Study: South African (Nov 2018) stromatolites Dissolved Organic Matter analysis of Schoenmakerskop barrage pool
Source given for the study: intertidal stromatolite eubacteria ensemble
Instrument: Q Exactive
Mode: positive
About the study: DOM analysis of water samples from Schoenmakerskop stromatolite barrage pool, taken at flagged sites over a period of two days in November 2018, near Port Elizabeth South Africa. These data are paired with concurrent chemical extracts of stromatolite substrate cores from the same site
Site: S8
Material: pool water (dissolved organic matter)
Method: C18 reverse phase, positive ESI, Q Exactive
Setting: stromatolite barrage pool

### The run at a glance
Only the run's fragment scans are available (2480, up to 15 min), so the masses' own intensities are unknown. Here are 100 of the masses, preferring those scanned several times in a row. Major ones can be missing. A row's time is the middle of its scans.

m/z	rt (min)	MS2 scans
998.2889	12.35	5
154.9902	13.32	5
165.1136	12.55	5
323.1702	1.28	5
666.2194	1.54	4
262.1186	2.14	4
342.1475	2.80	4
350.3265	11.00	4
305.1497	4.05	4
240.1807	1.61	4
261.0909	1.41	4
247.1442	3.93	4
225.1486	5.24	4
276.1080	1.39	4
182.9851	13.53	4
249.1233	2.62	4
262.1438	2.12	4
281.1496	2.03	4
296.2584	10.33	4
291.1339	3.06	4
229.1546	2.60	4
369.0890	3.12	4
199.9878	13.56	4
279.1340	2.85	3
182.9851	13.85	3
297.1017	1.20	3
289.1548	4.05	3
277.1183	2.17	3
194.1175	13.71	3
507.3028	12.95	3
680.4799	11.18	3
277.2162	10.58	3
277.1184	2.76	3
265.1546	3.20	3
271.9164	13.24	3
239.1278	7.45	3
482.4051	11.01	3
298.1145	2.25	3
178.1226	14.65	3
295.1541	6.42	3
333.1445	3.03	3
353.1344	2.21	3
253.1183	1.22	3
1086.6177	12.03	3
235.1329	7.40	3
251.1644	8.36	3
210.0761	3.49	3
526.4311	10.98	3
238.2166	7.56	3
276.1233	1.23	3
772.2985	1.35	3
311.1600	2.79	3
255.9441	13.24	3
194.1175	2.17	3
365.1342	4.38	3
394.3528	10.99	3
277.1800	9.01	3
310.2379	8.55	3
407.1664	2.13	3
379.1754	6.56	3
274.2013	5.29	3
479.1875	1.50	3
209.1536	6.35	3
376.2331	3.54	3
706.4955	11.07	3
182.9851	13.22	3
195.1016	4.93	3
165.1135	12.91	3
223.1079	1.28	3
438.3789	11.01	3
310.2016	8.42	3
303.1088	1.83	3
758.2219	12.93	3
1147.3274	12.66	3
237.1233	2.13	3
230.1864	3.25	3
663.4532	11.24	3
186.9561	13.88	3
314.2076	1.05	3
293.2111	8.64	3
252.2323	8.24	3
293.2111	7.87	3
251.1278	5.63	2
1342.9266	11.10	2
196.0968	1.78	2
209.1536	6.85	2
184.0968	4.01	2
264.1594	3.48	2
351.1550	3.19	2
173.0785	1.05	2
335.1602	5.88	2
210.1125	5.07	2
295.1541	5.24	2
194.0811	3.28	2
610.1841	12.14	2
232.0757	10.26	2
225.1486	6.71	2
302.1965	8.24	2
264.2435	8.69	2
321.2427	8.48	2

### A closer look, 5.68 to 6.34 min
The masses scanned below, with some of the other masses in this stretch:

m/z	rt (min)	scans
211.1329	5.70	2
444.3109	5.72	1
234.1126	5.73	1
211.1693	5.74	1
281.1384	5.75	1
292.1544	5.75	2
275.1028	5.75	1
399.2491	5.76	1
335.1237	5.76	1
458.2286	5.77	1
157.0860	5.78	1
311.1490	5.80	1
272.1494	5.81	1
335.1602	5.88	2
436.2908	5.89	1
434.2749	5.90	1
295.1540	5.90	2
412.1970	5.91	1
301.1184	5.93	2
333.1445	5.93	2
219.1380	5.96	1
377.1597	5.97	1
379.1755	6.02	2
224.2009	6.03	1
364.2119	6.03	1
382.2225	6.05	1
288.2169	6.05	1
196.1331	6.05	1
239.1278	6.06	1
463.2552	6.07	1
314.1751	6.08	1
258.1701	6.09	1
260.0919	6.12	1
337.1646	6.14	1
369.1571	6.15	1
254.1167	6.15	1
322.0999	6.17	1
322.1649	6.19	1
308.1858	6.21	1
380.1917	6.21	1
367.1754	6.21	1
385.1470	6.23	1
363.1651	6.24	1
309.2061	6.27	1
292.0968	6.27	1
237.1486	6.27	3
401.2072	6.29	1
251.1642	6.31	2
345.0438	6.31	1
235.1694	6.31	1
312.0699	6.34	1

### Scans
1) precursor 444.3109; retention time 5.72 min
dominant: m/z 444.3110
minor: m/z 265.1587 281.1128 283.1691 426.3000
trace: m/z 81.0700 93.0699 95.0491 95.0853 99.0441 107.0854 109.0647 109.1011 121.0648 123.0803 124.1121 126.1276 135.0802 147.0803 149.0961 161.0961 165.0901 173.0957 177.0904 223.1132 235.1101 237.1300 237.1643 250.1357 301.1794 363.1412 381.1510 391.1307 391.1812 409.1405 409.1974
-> C27H42NO4+; most likely C27H41NO4 as [M+H]+. No structure assigned.

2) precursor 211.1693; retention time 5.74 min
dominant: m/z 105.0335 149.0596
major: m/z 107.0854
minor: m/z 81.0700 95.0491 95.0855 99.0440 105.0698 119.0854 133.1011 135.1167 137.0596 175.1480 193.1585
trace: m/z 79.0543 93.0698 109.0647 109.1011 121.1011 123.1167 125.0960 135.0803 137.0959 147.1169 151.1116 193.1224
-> C13H23O2+; most likely C13H22O2 as [M+H]+. No structure assigned.

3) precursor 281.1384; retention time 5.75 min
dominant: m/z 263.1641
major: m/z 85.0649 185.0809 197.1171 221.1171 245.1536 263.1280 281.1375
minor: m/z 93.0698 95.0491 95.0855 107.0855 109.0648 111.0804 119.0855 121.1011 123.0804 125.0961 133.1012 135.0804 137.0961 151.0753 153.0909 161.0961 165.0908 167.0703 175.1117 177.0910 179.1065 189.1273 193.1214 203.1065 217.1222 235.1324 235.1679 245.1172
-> The ion is C15H21O5+. Confidence 1.00.
Peak formulas, by exact mass: 281.1375 = precursor; 263.1280 = C15H19O4+ (H2O lost); 245.1172 = C15H17O3+ (2 H2O lost); 235.1324 = C14H19O3+ (CH2O2 lost); 221.1171 = C13H17O3+ (C2H4O2 lost); 217.1222 = C14H17O2+ (CH2O2 + H2O lost); 203.1065 = C13H15O2+ (C2H6O3 lost); 197.1171 = C11H17O3+ (C4H4O2 lost); 193.1214 = C12H17O2+ (C3H4O3 lost); 189.1273 = C13H17O+ (C2H4O4 lost); 185.0809 = C9H13O4+ (C6H8O lost); 179.1065 = C11H15O2+ (C4H6O3 lost); 177.0910 = C11H13O2+ (C4H8O3 lost); 175.1117 = C12H15O+ (C3H6O4 lost); 167.0703 = C9H11O3+ (C6H10O2 lost); 165.0908 = C10H13O2+ (C5H8O3 lost); 161.0961 = C11H13O+ (C4H8O4 lost); 153.0909 = C9H13O2+ (C6H8O3 lost); 151.0753 = C9H11O2+ (C6H10O3 lost); 137.0961 = C9H13O+ (C6H8O4 lost); 135.0804 = C9H11O+ (C6H10O4 lost); 125.0961 = C8H13O+ (C7H8O4 lost); 123.0804 = C8H11O+ (C7H10O4 lost); 119.0855 = C9H11+ (C6H10O5 lost); 111.0804 = C7H11O+ (C8H10O4 lost); 109.0648 = C7H9O+ (C8H12O4 lost); 107.0855 = C8H11+ (C7H10O5 lost); 95.0855 = C7H11+ (C8H10O5 lost); 95.0491 = C6H7O+ (C9H14O4 lost); 93.0698 = C7H9+ (C8H12O5 lost); 85.0649 = C5H9O+ (C10H12O4 lost)

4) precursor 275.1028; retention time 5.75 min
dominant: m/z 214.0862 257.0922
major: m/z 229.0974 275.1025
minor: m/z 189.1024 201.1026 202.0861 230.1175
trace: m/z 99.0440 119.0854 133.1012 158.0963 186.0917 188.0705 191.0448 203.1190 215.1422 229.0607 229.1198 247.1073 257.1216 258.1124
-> C14H15N2O4+; most likely C14H14N2O4 as [M+H]+. No structure assigned. Confidence 0.77.
Peak formulas, by exact mass: 275.1025 = precursor; 257.0922 = C14H13N2O3+ (H2O lost); 229.0974 = C13H13N2O2+ (CH2O2 lost); 229.0607 = C12H9N2O3+ (C2H6O lost); 214.0862 = C13H12NO2+ (CH3NO2 lost); 202.0861 = C12H12NO2+ (C2H3NO2 lost); 201.1026 = C12H13N2O+ (C2H2O3 lost); 191.0448 = C9H7N2O3+ (C5H8O lost); 189.1024 = C11H13N2O+ (C3H2O3 lost); 188.0705 = C11H10NO2+ (C3H5NO2 lost); 186.0917 = C12H12NO+ (C2H3NO3 lost)

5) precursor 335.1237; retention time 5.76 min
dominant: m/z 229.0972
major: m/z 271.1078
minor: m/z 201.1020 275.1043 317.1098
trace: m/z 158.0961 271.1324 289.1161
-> Ion formula probably C16H19N2O6+. Confidence 0.61.
Peak formulas, by exact mass: 271.1078 = C15H15N2O3+ (CH2O2 + H2O lost); 229.0972 = C13H13N2O2+ (C3H6O4 lost); 201.1020 = C12H13N2O+ (C4H6O5 lost)

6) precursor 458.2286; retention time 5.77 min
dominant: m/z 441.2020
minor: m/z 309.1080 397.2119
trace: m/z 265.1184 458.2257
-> Ion formula probably C24H32N3O6+. Confidence 0.69.
Peak formulas, by exact mass: 458.2257 = precursor; 441.2020 = C24H29N2O6+ (NH3 lost); 397.2119 = C23H29N2O4+ (CH3NO2 lost); 309.1080 = C14H17N2O6+ (C10H15N lost)

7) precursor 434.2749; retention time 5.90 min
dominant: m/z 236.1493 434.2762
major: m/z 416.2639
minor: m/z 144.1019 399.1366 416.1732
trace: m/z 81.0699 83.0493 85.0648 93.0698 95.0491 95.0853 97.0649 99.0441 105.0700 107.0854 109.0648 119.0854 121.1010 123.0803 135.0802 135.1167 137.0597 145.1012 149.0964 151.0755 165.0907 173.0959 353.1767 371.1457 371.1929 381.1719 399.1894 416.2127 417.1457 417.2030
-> Level 4: C21H39NO8 | [M+H]+.
Peak formulas, by exact mass: 434.2762 = precursor; 416.2639 = C21H38NO7+ (H2O lost); 236.1493 = C10H22NO5+ (C11H18O3 lost); 144.1019 = C7H14NO2+; 135.1167 = C10H15+; 123.0803 = C8H11O+; 119.0854 = C9H11+; 107.0854 = C8H11+; 99.0441 = C5H7O2+; 97.0649 = C6H9O+; 95.0491 = C6H7O+; 93.0698 = C7H9+

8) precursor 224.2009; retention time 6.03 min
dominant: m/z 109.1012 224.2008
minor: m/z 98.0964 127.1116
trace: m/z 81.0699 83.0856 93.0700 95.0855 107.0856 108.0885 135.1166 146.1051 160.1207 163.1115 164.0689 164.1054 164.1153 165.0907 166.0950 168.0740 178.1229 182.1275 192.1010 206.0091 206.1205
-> C14H26NO+; most likely C14H25NO as [M+H]+. No structure assigned. Confidence 0.91.
Peak formulas, by exact mass: 224.2008 = precursor; 127.1116 = C8H15O+ (C6H11N lost); 109.1012 = C8H13+ (C6H13NO lost); 98.0964 = C6H12N+ (C8H14O lost)

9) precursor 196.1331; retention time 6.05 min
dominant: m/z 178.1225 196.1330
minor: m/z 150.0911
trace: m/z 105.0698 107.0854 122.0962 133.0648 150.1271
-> The ion is C11H18NO2+. Confidence 1.00.
Peak formulas, by exact mass: 196.1330 = precursor; 178.1225 = C11H16NO+ (H2O lost); 150.0911 = C9H12NO+ (C2H6O lost)

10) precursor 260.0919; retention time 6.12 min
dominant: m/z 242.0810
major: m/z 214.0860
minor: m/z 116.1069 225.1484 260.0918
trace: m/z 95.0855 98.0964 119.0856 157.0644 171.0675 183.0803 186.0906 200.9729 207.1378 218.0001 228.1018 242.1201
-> C14H14NO4+; most likely C14H13NO4 as [M+H]+. No structure assigned. Confidence 0.98.
Peak formulas, by exact mass: 260.0918 = precursor; 242.0810 = C14H12NO3+ (H2O lost); 214.0860 = C13H12NO2+ (CH2O2 lost)

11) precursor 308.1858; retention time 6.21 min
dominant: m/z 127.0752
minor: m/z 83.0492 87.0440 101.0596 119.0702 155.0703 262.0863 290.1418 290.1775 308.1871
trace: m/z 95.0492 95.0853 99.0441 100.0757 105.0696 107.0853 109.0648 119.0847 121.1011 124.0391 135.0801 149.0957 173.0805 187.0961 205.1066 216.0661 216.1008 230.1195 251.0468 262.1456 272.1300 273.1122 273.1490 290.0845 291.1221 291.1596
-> The ion is C17H26NO4+. Confidence 0.99.
Peak formulas, by exact mass: 308.1871 = precursor; 173.0805 = C8H13O4+ (C9H13N lost); 155.0703 = C8H11O3+ (C9H15NO lost); 127.0752 = C7H11O2+ (C10H15NO2 lost); 119.0702 = C5H11O3+ (C12H15NO lost); 101.0596 = C5H9O2+; 87.0440 = C4H7O2+; 83.0492 = C5H7O+

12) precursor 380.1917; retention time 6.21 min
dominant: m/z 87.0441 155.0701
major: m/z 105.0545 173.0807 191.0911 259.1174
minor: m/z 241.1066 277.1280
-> [M+NH4]+ of C16H26O9, probably CC(O)CC(=O)OC(C)CC(=O)OC(C)CC(=O)OC(C)CC(=O)O. Confidence 0.71.
Peak formulas, by exact mass: 277.1280 = C12H21O7+ (C4H9NO2 lost); 259.1174 = C12H19O6+ (C4H11NO3 lost); 191.0911 = C8H15O5+ (C8H15NO4 lost); 173.0807 = C8H13O4+; 155.0701 = C8H11O3+; 105.0545 = C4H9O3+; 87.0441 = C4H7O2+
Ranked candidates for C16H26O9 [M+NH4]+: CC(O)CC(=O)OC(C)CC(=O)OC(C)CC(=O)OC(C)CC(=O)O, p=0.71; other, p=0.29

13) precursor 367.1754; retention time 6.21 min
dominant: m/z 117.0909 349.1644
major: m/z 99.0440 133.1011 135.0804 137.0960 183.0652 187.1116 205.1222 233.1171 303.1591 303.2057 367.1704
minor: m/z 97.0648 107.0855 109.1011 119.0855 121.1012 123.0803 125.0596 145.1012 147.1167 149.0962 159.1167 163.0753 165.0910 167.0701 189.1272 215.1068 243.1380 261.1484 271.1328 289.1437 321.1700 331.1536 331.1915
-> The ion is C19H27O7+. Confidence 1.00.
Peak formulas, by exact mass: 349.1644 = C19H25O6+ (H2O lost); 331.1536 = C19H23O5+ (2 H2O lost); 321.1700 = C18H25O5+ (CH2O2 lost); 303.1591 = C18H23O4+ (CH2O2 + H2O lost); 289.1437 = C17H21O4+ (C2H6O3 lost); 271.1328 = C17H19O3+; 261.1484 = C16H21O3+ (C3H6O4 lost); 243.1380 = C16H19O2+ (C3H8O5 lost); 233.1171 = C14H17O3+ (C5H10O4 lost); 215.1068 = C14H15O2+ (C5H12O5 lost); 205.1222 = C13H17O2+ (C6H10O5 lost); 189.1272 = C13H17O+ (C6H10O6 lost); 187.1116 = C13H15O+ (C6H12O6 lost); 183.0652 = C9H11O4+ (C10H16O3 lost); 167.0701 = C9H11O3+; 165.0910 = C10H13O2+; 163.0753 = C10H11O2+; 159.1167 = C12H15+; 149.0962 = C10H13O+; 147.1167 = C11H15+; 145.1012 = C11H13+; 137.0960 = C9H13O+; 135.0804 = C9H11O+; 125.0596 = C7H9O2+; 123.0803 = C8H11O+; 119.0855 = C9H11+; 117.0909 = C6H13O2+; 109.1011 = C8H13+; 107.0855 = C8H11+; 99.0440 = C5H7O2+; 97.0648 = C6H9O+

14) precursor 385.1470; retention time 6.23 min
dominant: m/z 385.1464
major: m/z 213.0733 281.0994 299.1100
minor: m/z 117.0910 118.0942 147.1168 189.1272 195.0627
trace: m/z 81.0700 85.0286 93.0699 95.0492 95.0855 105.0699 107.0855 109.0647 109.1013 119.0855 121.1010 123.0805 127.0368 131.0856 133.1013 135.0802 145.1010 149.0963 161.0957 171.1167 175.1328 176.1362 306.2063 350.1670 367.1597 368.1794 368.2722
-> Appears at about the same time as scan 12, and together they fit one molecule, C16H26O9, as [M+NH4]+ there and [M+Na]+ here. So this ion is probably C16H26NaO9+.
Peak formulas, by exact mass: 385.1464 = precursor; 299.1100 = C12H20NaO7+ (C4H6O2 lost); 281.0994 = C12H18NaO6+ (C4H8O3 lost); 213.0733 = C8H14NaO5+ (C8H12O4 lost); 195.0627 = C8H12NaO4+ (C8H14O5 lost); 189.1272 = C13H17O+; 175.1328 = C9H19O3+; 171.1167 = C13H15+; 149.0963 = C10H13O+; 147.1168 = C11H15+; 145.1010 = C11H13+; 135.0802 = C9H11O+; 131.0856 = C10H11+; 127.0368 = C4H8NaO3+; 123.0805 = C8H11O+; 119.0855 = C9H11+; 117.0910 = C6H13O2+; 109.1013 = C8H13+; 109.0647 = C7H9O+; 107.0855 = C8H11+; 105.0699 = C8H9+; 95.0855 = C7H11+; 95.0492 = C6H7O+; 93.0699 = C7H9+; 85.0286 = C4H5O2+; 81.0700 = C6H9+
Ranked candidates for C16H26O9 [M+Na]+: CC(O)CC(=O)OC(C)CC(=O)OC(C)CC(=O)OC(C)CC(=O)O, p=0.46; CCC(O)C(=O)OC(CC)C(=O)OC(CC)C(=O)OC(CC)C(=O)O, p=0.04; other, p=0.50

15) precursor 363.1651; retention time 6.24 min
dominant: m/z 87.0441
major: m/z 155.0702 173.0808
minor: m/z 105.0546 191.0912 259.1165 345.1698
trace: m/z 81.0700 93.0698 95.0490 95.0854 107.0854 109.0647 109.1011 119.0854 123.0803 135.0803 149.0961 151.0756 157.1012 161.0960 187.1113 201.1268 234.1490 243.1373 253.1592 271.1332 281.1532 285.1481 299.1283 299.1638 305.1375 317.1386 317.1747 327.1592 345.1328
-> Comes out with scan 12, and the two masses fit one molecule, C16H26O9, as [M+NH4]+ there and [M+H]+ here. The ion is then C16H27O9+.
Peak formulas, by exact mass: 259.1165 = C12H19O6+ (C4H8O3 lost); 191.0912 = C8H15O5+ (C8H12O4 lost); 173.0808 = C8H13O4+ (C8H14O5 lost); 155.0702 = C8H11O3+; 105.0546 = C4H9O3+; 87.0441 = C4H7O2+
Ranked candidates for C16H26O9 [M+H]+: CC(O)CC(=O)OC(C)CC(=O)OC(C)CC(=O)OC(C)CC(=O)O, p=0.50; other, p=0.50

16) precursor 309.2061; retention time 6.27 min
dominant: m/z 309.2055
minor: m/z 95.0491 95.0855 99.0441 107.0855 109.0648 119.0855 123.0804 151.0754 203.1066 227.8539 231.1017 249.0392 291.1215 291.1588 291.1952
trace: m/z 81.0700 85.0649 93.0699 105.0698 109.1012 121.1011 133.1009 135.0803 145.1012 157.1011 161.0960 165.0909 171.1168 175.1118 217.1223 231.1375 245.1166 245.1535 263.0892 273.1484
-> The ion is C18H29O4+. Confidence 0.98.
Peak formulas, by exact mass: 309.2055 = precursor; 291.1952 = C18H27O3+ (H2O lost); 245.1535 = C16H21O2+; 231.1375 = C15H19O2+; 175.1118 = C12H15O+ (C6H14O3 lost); 165.0909 = C10H13O2+ (C8H16O2 lost); 161.0960 = C11H13O+ (C7H16O3 lost); 157.1011 = C12H13+; 151.0754 = C9H11O2+ (C9H18O2 lost); 145.1012 = C11H13+ (C7H16O4 lost); 135.0803 = C9H11O+ (C9H18O3 lost); 123.0804 = C8H11O+ (C10H18O3 lost); 119.0855 = C9H11+ (C9H18O4 lost); 109.1012 = C8H13+; 109.0648 = C7H9O+; 107.0855 = C8H11+; 105.0698 = C8H9+; 99.0441 = C5H7O2+; 95.0855 = C7H11+; 95.0491 = C6H7O+; 93.0699 = C7H9+; 85.0649 = C5H9O+; 81.0700 = C6H9+

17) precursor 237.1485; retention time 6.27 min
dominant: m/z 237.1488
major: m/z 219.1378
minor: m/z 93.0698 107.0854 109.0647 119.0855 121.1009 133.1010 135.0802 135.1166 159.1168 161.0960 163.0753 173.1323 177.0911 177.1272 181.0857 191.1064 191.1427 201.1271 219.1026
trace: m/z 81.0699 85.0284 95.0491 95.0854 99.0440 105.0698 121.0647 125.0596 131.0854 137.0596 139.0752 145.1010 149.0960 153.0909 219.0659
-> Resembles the [M+H-2H2O]+ spectrum of Dihydroartemisinin (CC1CCC2C(C)C(O)OC3OC4(C)CCC1C32OO4, m/z 249.1485); the precursor differs by -C. 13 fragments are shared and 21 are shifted. Ion formula C14H21O3+. The formula is firmer than the structure.
Peak formulas, by exact mass: 237.1488 = precursor; 219.1378 = C14H19O2+ (H2O lost); 201.1271 = C14H17O+ (2 H2O lost); 191.1427 = C13H19O+ (CH2O2 lost); 191.1064 = C12H15O2+ (C2H6O lost); 177.1272 = C12H17O+ (C2H4O2 lost); 173.1323 = C13H17+ (CH2O2 + H2O lost); 161.0960 = C11H13O+ (C3H8O2 lost); 159.1168 = C12H15+ (C2H6O3 lost); 149.0960 = C10H13O+ (C4H8O2 lost); 145.1010 = C11H13+ (C3H8O3 lost); 139.0752 = C8H11O2+ (C6H10O lost); 137.0596 = C8H9O2+ (C6H12O lost); 135.1166 = C10H15+ (C4H6O3 lost); 135.0802 = C9H11O+ (C5H10O2 lost); 131.0854 = C10H11+ (C4H10O3 lost); 125.0596 = C7H9O2+ (C7H12O lost); 121.0647 = C8H9O+ (C6H12O2 lost); 119.0855 = C9H11+ (C5H10O3 lost); 109.0647 = C7H9O+ (C7H12O2 lost); 107.0854 = C8H11+ (C6H10O3 lost); 105.0698 = C8H9+ (C6H12O3 lost); 95.0854 = C7H11+ (C7H10O3 lost); 95.0491 = C6H7O+ (C8H14O2 lost); 93.0698 = C7H9+ (C7H12O3 lost); 81.0699 = C6H9+ (C8H12O3 lost)

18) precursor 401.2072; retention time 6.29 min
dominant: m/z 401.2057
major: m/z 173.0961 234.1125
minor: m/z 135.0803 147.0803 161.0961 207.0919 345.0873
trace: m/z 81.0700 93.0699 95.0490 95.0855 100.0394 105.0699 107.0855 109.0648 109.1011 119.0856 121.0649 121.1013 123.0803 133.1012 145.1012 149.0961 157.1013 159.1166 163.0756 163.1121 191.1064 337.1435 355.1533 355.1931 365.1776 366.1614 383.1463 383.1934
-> Ion formula probably C22H29N2O5+. Confidence 0.61.
Peak formulas, by exact mass: 401.2057 = precursor; 355.1533 = C21H23O5+ (CH6N2 lost); 337.1435 = C21H21O4+; 234.1125 = C13H16NO3+ (C9H13NO2 lost); 207.0919 = C14H11N2+ (C8H18O5 lost); 191.1064 = C12H15O2+; 173.0961 = C12H13O+; 163.1121 = C11H15O+; 163.0756 = C10H11O2+; 161.0961 = C11H13O+; 157.1013 = C12H13+; 149.0961 = C10H13O+; 147.0803 = C10H11O+; 145.1012 = C11H13+; 135.0803 = C9H11O+; 123.0803 = C8H11O+; 119.0856 = C9H11+; 109.0648 = C7H9O+; 107.0855 = C8H11+; 105.0699 = C8H9+; 100.0394 = C4H6NO2+; 95.0855 = C7H11+; 95.0490 = C6H7O+; 93.0699 = C7H9+

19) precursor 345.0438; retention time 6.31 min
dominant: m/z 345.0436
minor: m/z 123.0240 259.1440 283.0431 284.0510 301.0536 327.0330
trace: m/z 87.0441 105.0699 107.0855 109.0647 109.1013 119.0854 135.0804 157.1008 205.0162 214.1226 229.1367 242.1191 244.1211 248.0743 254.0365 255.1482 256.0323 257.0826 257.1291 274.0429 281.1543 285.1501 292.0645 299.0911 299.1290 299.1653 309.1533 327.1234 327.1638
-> C17H11ClFN2O3+; most likely C17H10ClFN2O3 as [M+H]+. No structure assigned. Confidence 0.73.
Peak formulas, by exact mass: 345.0436 = precursor; 327.0330 = C17H9ClFN2O2+ (H2O lost); 301.0536 = C16H11ClFN2O+ (CO2 lost); 284.0510 = C16H10ClFN2+•; 283.0431 = C16H9ClFN2+ (CH2O3 lost); 274.0429 = C15H10ClFNO+ (C2HNO2 lost); 256.0323 = C15H8ClFN+ (C2H3NO3 lost); 254.0365 = C15H9ClNO+ (C2H2FNO2 lost); 248.0743 = C16H9FN2+•; 205.0162 = C10H6ClN2O+ (C7H5FO2 lost); 123.0240 = C7H4FO+
Ranked candidates for C17H10ClFN2O3 [M+H]+: O=C(c1ccccc1F)c1cc(Cl)ccc1-n1cncc1C(=O)O (in silico), p=0.06; O=C(c1ccccc1F)c1cc(Cl)ccc1-n1ccnc1C(=O)O (in silico), p=0.05; other, p=0.89

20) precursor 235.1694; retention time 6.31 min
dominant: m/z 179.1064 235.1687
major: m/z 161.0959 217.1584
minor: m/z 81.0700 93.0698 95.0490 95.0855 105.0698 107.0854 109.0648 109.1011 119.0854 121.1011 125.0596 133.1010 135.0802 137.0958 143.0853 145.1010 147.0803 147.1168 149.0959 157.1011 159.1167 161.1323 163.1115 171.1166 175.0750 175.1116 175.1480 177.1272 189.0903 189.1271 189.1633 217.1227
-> The ion is C15H23O2+. Confidence 1.00.
Peak formulas, by exact mass: 235.1687 = precursor; 217.1584 = C15H21O+ (H2O lost); 189.1633 = C14H21+ (CH2O2 lost); 189.1271 = C13H17O+ (C2H6O lost); 179.1064 = C11H15O2+ (C4H8 lost); 177.1272 = C12H17O+ (C3H6O lost); 175.1480 = C13H19+ (C2H4O2 lost); 175.1116 = C12H15O+ (C3H8O lost); 171.1166 = C13H15+; 163.1115 = C11H15O+ (C4H8O lost); 161.1323 = C12H17+ (C3H6O2 lost); 161.0959 = C11H13O+ (C4H10O lost); 159.1167 = C12H15+ (C3H8O2 lost); 157.1011 = C12H13+; 149.0959 = C10H13O+ (C5H10O lost); 147.1168 = C11H15+ (C4H8O2 lost); 147.0803 = C10H11O+ (C5H12O lost); 145.1010 = C11H13+ (C4H10O2 lost); 137.0958 = C9H13O+ (C6H10O lost); 135.0802 = C9H11O+ (C6H12O lost); 125.0596 = C7H9O2+ (C8H14 lost); 119.0854 = C9H11+ (C6H12O2 lost); 109.1011 = C8H13+ (C7H10O2 lost); 109.0648 = C7H9O+ (C8H14O lost); 107.0854 = C8H11+ (C7H12O2 lost); 105.0698 = C8H9+ (C7H14O2 lost); 95.0855 = C7H11+ (C8H12O2 lost); 95.0490 = C6H7O+ (C9H16O lost); 93.0698 = C7H9+ (C8H14O2 lost); 81.0700 = C6H9+ (C9H14O2 lost)

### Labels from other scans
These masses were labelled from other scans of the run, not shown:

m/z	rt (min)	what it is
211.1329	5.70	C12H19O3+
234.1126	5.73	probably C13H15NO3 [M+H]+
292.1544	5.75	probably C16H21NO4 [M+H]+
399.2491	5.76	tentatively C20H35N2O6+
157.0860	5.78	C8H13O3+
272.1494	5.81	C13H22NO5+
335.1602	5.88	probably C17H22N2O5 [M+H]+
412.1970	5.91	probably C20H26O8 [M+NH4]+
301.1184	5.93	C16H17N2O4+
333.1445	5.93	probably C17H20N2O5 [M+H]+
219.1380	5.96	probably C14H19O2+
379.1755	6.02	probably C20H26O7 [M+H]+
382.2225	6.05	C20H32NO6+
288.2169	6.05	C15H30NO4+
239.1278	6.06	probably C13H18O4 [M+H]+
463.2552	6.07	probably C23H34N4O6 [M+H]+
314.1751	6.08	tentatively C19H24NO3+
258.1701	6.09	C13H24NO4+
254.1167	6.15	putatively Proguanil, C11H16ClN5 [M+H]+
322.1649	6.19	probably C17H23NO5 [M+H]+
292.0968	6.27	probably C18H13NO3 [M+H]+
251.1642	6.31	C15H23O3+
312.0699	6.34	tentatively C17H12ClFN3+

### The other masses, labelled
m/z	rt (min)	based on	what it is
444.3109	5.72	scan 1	probably C27H41NO4 [M+H]+
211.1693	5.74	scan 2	probably C13H22O2 [M+H]+
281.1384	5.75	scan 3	C15H21O5+
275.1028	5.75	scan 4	probably C14H14N2O4 [M+H]+
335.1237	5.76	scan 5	tentatively C16H19N2O6+
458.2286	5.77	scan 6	tentatively C24H32N3O6+
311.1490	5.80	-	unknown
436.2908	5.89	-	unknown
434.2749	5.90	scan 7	probably C21H39NO8 [M+H]+
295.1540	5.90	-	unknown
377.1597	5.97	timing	probably [M+H-H2O]+ of the molecule that gives 412.1970 (C20H26O8)
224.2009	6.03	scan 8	probably C14H25NO [M+H]+
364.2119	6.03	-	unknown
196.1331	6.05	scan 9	C11H18NO2+
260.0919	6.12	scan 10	probably C14H13NO4 [M+H]+
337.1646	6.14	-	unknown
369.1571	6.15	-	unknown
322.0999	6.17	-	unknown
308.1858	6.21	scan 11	C17H26NO4+
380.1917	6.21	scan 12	likely CC(O)CC(=O)OC(C)CC(=O)OC(C)CC(=O)OC(C)CC(=O)O, C16H26O9 [M+NH4]+
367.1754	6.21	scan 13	C19H27O7+
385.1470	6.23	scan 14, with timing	probably [M+Na]+ of the molecule that gives 380.1917 (C16H26O9)
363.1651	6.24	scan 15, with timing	probably [M+H]+ of the molecule that gives 380.1917 (C16H26O9)
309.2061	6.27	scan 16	C18H29O4+
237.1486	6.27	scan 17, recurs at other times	C14H21O3+ (perhaps background, or a peak's tail)
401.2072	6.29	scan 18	tentatively C22H29N2O5+
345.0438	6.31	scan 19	probably C17H10ClFN2O3 [M+H]+
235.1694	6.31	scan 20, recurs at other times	C15H23O2+ (perhaps background, or a peak's tail)

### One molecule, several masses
- At 5.91 min, 2 masses probably come from one molecule, C20H26O8: 412.1970 [M+NH4]+ and 377.1597 [M+H-H2O]+.
- At 6.21 min, 3 masses probably come from one molecule, likely CC(O)CC(=O)OC(C)CC(=O)OC(C)CC(=O)OC(C)CC(=O)O (C16H26O9): 380.1917 [M+NH4]+, 363.1651 [M+H]+ and 385.1470 [M+Na]+.